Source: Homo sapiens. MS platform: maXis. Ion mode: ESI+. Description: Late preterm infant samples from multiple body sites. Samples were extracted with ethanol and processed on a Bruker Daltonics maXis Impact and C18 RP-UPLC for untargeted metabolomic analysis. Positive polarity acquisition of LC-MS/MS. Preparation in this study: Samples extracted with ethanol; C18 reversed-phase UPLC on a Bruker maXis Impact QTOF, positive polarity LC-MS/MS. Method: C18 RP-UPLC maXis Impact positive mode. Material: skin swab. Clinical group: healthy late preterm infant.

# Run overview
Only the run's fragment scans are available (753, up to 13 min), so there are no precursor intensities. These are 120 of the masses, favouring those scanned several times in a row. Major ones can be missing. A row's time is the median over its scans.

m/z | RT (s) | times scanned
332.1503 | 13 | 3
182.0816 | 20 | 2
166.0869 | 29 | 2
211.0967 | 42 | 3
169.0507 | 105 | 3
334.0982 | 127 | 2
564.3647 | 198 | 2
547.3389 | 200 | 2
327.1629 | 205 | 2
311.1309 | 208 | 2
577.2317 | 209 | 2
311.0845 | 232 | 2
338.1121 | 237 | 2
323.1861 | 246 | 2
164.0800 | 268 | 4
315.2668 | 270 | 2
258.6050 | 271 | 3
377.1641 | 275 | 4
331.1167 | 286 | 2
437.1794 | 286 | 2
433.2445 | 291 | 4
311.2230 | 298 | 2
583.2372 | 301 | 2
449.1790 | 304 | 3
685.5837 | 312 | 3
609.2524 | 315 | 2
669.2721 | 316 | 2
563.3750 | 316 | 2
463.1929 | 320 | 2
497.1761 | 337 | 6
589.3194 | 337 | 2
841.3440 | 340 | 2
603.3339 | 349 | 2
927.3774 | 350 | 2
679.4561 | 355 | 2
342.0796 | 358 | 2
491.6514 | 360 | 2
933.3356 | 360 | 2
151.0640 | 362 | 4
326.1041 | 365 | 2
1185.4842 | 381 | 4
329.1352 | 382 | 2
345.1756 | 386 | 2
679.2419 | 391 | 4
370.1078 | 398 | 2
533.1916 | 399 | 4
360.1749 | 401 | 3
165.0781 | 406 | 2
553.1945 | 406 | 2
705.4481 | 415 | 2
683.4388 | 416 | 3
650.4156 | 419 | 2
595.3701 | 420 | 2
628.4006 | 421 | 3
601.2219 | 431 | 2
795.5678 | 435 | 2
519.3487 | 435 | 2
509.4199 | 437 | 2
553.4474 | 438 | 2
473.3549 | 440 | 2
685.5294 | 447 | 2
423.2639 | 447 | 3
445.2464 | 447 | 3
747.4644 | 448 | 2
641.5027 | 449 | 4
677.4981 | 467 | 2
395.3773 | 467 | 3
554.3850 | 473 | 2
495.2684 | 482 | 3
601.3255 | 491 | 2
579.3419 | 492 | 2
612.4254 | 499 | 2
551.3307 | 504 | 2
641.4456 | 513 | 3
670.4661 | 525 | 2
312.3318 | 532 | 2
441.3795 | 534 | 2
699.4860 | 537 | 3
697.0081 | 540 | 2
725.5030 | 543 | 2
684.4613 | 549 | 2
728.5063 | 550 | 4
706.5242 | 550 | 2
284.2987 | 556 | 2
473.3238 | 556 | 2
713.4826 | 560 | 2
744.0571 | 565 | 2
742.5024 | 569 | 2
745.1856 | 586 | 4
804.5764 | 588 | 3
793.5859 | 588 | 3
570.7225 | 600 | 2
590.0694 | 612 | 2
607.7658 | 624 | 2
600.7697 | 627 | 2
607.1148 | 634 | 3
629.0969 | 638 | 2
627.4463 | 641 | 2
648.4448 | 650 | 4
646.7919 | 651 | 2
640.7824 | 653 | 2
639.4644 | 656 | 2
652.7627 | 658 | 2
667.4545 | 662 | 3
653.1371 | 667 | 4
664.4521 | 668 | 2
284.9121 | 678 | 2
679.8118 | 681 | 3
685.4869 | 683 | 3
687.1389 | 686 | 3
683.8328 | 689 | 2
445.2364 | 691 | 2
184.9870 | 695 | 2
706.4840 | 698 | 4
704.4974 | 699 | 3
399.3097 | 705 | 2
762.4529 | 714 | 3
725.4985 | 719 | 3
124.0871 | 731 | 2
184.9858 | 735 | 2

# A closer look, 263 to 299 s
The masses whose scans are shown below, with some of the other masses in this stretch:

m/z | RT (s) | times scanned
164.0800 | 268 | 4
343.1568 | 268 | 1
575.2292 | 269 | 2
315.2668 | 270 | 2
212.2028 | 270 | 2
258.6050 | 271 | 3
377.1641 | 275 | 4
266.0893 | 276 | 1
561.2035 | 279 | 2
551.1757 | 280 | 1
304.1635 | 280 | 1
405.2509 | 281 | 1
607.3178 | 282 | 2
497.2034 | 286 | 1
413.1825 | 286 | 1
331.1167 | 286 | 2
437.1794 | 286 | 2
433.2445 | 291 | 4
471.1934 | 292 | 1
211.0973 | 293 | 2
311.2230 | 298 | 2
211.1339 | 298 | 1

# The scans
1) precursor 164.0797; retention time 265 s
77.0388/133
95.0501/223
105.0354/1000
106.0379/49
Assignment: Composition C10H11O2+; not identified further. What was isolated is the M+1 isotope of that ion.

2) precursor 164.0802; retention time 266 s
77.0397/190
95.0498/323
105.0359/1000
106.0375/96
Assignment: Tentative composition C10H11O2+. What was isolated is the M+1 isotope of that ion.

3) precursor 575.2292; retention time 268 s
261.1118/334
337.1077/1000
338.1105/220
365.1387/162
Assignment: Tentative composition C31H36NaO9+.

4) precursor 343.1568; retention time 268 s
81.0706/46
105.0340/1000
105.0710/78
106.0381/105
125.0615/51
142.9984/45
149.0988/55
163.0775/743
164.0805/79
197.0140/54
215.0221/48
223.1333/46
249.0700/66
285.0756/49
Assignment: Tentatively Di(propylene glycol) dibenzoate, CC(COCC(C)OC(=O)c1ccccc1)OC(=O)c1ccccc1 (C20H22O5, [M+H]+). Class: Benzene and substituted derivatives.
Candidates for C20H22O5 [M+H]+, with the chance of each: Di(propylene glycol) dibenzoate, CC(COCC(C)OC(=O)c1ccccc1)OC(=O)c1ccccc1 0.59; 2-(2-benzoyloxypropoxy)propyl benzoate, CC(COC(=O)c1ccccc1)OCC(C)OC(=O)c1ccccc1 0.11; 3-(3-benzoyloxypropoxy)propyl benzoate, O=C(OCCCOCCCOC(=O)c1ccccc1)c1ccccc1 0.10; 2-(1-benzoyloxypropan-2-yloxy)propyl benzoate, CC(COC(=O)c1ccccc1)OC(C)COC(=O)c1ccccc1 0.09; other 0.11
Peak assignments: 285.0756: C16H13O5+; 223.1333: C13H19O3+; 163.0775: C10H11O2+; 142.9984: C5H3O5+; 125.0615: C7H9O2+; 105.0710: C8H9+; 105.0340: C7H5O+; 81.0706: C6H9+

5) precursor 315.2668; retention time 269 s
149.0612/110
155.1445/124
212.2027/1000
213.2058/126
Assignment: Tentatively 2-[3-(decanoylamino)propyl-dimethylazaniumyl]acetate, CCCCCCCCCC(=O)NCCC[N+](C)(C)CC(=O)[O-] (C17H34N2O3, [M+H]+).
Candidates for C17H34N2O3 [M+H]+, with the chance of each: 2-[3-(decanoylamino)propyl-dimethylazaniumyl]acetate, CCCCCCCCCC(=O)NCCC[N+](C)(C)CC(=O)[O-] 0.53; other 0.47
Peak assignments: 212.2027: C13H26NO+; 155.1445: C10H19O+; 149.0612: C9H9O2+

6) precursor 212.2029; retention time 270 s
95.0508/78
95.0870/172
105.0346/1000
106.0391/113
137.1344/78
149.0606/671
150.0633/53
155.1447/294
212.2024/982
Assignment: Tentative composition C13H26NO+.

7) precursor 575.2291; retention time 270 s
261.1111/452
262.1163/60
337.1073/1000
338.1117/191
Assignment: Tentative composition C31H36NaO9+.

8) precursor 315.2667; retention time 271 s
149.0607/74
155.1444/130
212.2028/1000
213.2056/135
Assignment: Tentatively 2-[3-(decanoylamino)propyl-dimethylazaniumyl]acetate, CCCCCCCCCC(=O)NCCC[N+](C)(C)CC(=O)[O-] (C17H34N2O3, [M+H]+).
Candidates for C17H34N2O3 [M+H]+, with the chance of each: 2-[3-(decanoylamino)propyl-dimethylazaniumyl]acetate, CCCCCCCCCC(=O)NCCC[N+](C)(C)CC(=O)[O-] 0.53; other 0.47
Peak assignments: 212.2028: C13H26NO+; 155.1444: C10H19O+; 149.0607: C9H9O2+

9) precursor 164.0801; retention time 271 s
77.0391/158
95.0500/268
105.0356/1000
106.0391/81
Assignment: Tentative composition C10H11O2+. What was isolated is the M+1 isotope of that ion.

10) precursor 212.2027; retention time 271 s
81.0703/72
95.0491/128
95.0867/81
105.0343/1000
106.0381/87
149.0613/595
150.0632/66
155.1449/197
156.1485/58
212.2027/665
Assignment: Tentative composition C13H26NO+.

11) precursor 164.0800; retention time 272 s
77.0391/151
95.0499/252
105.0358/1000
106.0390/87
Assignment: Tentative composition C10H11O2+. What was isolated is the M+1 isotope of that ion.

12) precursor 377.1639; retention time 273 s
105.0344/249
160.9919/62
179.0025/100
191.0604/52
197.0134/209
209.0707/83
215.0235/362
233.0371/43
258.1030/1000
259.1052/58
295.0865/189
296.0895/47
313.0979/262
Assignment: Ranked ion formulas (unconfirmed): C18H25N4O3S+, score 0.18. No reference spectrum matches.

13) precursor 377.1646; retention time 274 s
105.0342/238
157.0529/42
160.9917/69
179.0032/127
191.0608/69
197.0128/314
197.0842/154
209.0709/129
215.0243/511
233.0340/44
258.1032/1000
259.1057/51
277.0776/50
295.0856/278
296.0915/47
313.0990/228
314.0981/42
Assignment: Ranked ion formulas (unconfirmed): C18H25N4O3S+, score 0.15. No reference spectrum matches.

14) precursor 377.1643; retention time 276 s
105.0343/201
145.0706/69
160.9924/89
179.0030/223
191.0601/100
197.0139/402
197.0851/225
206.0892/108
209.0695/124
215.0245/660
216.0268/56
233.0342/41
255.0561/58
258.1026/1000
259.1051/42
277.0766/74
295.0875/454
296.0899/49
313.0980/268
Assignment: Ranked ion formulas (unconfirmed): C18H25N4O3S+, score 0.18. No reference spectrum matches.

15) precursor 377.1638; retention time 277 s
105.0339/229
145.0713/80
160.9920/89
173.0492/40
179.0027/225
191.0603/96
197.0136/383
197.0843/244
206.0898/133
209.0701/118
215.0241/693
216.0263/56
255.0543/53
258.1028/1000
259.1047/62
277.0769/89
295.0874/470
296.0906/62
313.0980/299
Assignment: Ranked ion formulas (unconfirmed): C18H25N4O3S+, score 0.17. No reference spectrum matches.

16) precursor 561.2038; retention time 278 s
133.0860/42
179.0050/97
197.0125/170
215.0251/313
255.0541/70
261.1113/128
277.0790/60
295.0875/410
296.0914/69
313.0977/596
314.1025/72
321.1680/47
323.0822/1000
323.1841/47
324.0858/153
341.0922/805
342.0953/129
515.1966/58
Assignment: Ranked ion formulas (unconfirmed): C27H33N2O11+, score 0.09. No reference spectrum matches.

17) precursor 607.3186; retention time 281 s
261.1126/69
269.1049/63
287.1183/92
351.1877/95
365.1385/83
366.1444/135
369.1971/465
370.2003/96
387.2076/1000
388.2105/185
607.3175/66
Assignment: Tentative composition C33H43N4O7+. A better scan would help confirm this.
Peak assignments: 607.3175: precursor; 366.1444: C20H20N3O4+; 287.1183: C19H15N2O+

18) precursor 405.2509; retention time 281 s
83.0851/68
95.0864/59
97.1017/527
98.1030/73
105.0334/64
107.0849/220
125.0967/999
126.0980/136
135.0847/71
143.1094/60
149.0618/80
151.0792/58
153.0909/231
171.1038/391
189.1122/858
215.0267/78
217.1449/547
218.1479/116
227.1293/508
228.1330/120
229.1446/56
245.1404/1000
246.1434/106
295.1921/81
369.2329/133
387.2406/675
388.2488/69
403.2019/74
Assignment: Tentative composition C20H37O8+.
Peak assignments: 387.2406: C20H35O7+; 295.1921: C17H27O4+; 245.1404: C12H21O5+; 229.1446: C12H21O4+; 227.1293: C12H19O4+; 217.1449: C11H21O4+; 189.1122: C9H17O4+; 171.1038: C9H15O3+; 153.0909: C9H13O2+; 149.0618: C9H9O2+; 125.0967: C8H13O+; 107.0849: C8H11+; 105.0334: C7H5O+; 97.1017: C7H13+; 95.0864: C7H11+; 83.0851: C6H11+

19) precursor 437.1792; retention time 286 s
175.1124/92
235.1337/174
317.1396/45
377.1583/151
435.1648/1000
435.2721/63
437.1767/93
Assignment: Ion C20H30NaO9+, likely [M+Na]+ of C20H30O9; structure open.

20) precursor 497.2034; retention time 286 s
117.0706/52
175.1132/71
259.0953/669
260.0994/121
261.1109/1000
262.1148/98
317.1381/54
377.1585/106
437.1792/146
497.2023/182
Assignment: Ion C22H34NaO11+, likely [M+Na]+ of C22H34O11; structure open. A better scan would help confirm this.
Peak assignments: 497.2023: precursor; 437.1792: C20H30NaO9+; 317.1381: C16H22NaO5+; 175.1132: C12H15O+; 117.0706: C9H9+

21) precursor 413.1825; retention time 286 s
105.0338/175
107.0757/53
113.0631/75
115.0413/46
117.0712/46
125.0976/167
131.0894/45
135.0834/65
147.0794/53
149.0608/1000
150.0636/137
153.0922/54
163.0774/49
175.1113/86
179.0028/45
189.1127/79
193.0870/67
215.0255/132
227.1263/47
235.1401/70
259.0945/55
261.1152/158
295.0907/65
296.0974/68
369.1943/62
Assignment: Tentative composition C20H29O9+.
Peak assignments: 369.1943: C19H29O7+; 261.1152: C15H17O4+; 227.1263: C12H19O4+; 193.0870: C11H13O3+; 189.1127: C9H17O4+; 175.1113: C12H15O+; 163.0774: C10H11O2+; 153.0922: C9H13O2+; 149.0608: C9H9O2+; 147.0794: C10H11O+; 125.0976: C8H13O+; 117.0712: C9H9+; 105.0338: C7H5O+

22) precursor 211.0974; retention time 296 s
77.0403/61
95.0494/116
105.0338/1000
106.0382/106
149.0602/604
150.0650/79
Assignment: Likely 2-(2-Hydroxyethoxy)ethyl benzoate, O=C(OCCOCCO)c1ccccc1 (C11H14O4, [M+H]+). Class: Benzene and substituted derivatives.
Candidates for C11H14O4 [M+H]+, with the chance of each: 2-(2-Hydroxyethoxy)ethyl benzoate, O=C(OCCOCCO)c1ccccc1 0.75; other 0.25
Peak assignments: 149.0602: C9H9O2+ (piece *CCOC(=O)c1ccccc1); 105.0338: C7H5O+ benzoyl; 95.0494: C6H7O+; 77.0403: C6H5+ phenyl

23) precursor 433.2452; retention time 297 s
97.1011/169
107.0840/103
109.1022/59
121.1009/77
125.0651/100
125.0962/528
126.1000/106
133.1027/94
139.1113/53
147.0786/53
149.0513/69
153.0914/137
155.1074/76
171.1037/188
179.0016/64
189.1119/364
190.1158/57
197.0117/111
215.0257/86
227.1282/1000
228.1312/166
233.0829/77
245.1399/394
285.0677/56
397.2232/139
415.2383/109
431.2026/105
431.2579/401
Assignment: Tentative composition C21H37O9+.
Peak assignments: 415.2383: C21H35O8+; 397.2232: C21H33O7+; 245.1399: C12H21O5+; 233.0829: C13H13O4+; 227.1282: C12H19O4+; 189.1119: C9H17O4+; 171.1037: C9H15O3+; 155.1074: C9H15O2+; 153.0914: C9H13O2+; 139.1113: C9H15O+; 133.1027: C10H13+; 125.0962: C8H13O+; 121.1009: C9H13+; 109.1022: C8H13+; 107.0840: C8H11+; 97.1011: C7H13+

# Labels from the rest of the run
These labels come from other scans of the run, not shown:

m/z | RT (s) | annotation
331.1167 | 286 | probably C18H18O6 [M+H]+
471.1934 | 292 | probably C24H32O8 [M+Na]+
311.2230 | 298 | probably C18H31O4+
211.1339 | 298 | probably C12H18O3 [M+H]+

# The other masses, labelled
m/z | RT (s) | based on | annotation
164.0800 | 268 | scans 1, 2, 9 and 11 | perhaps an isotope peak of C10H11O2+
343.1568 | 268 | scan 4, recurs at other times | tentatively Di(propylene glycol) dibenzoate, C20H22O5 [M+H]+, usually a lab contaminant (perhaps background, or a peak's tail)
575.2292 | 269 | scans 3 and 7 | tentatively C31H36NaO9+
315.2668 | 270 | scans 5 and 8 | tentatively 2-[3-(decanoylamino)propyl-dimethylazaniumyl]acetate, C17H34N2O3 [M+H]+, usually a lab contaminant
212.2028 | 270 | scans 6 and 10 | tentatively C13H26NO+
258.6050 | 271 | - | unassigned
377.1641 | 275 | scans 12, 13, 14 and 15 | unassigned
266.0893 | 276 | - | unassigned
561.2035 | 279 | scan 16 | unassigned
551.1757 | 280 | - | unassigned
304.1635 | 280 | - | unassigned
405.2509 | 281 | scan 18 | tentatively C20H37O8+
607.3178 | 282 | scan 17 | tentatively C33H43N4O7+
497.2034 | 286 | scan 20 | probably C22H34O11 [M+Na]+
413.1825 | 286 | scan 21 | tentatively C20H29O9+
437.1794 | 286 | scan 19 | probably C20H30O9 [M+Na]+
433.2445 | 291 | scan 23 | tentatively C21H37O9+
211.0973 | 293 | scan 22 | likely 2-(2-Hydroxyethoxy)ethyl benzoate, C11H14O4 [M+H]+, usually a lab contaminant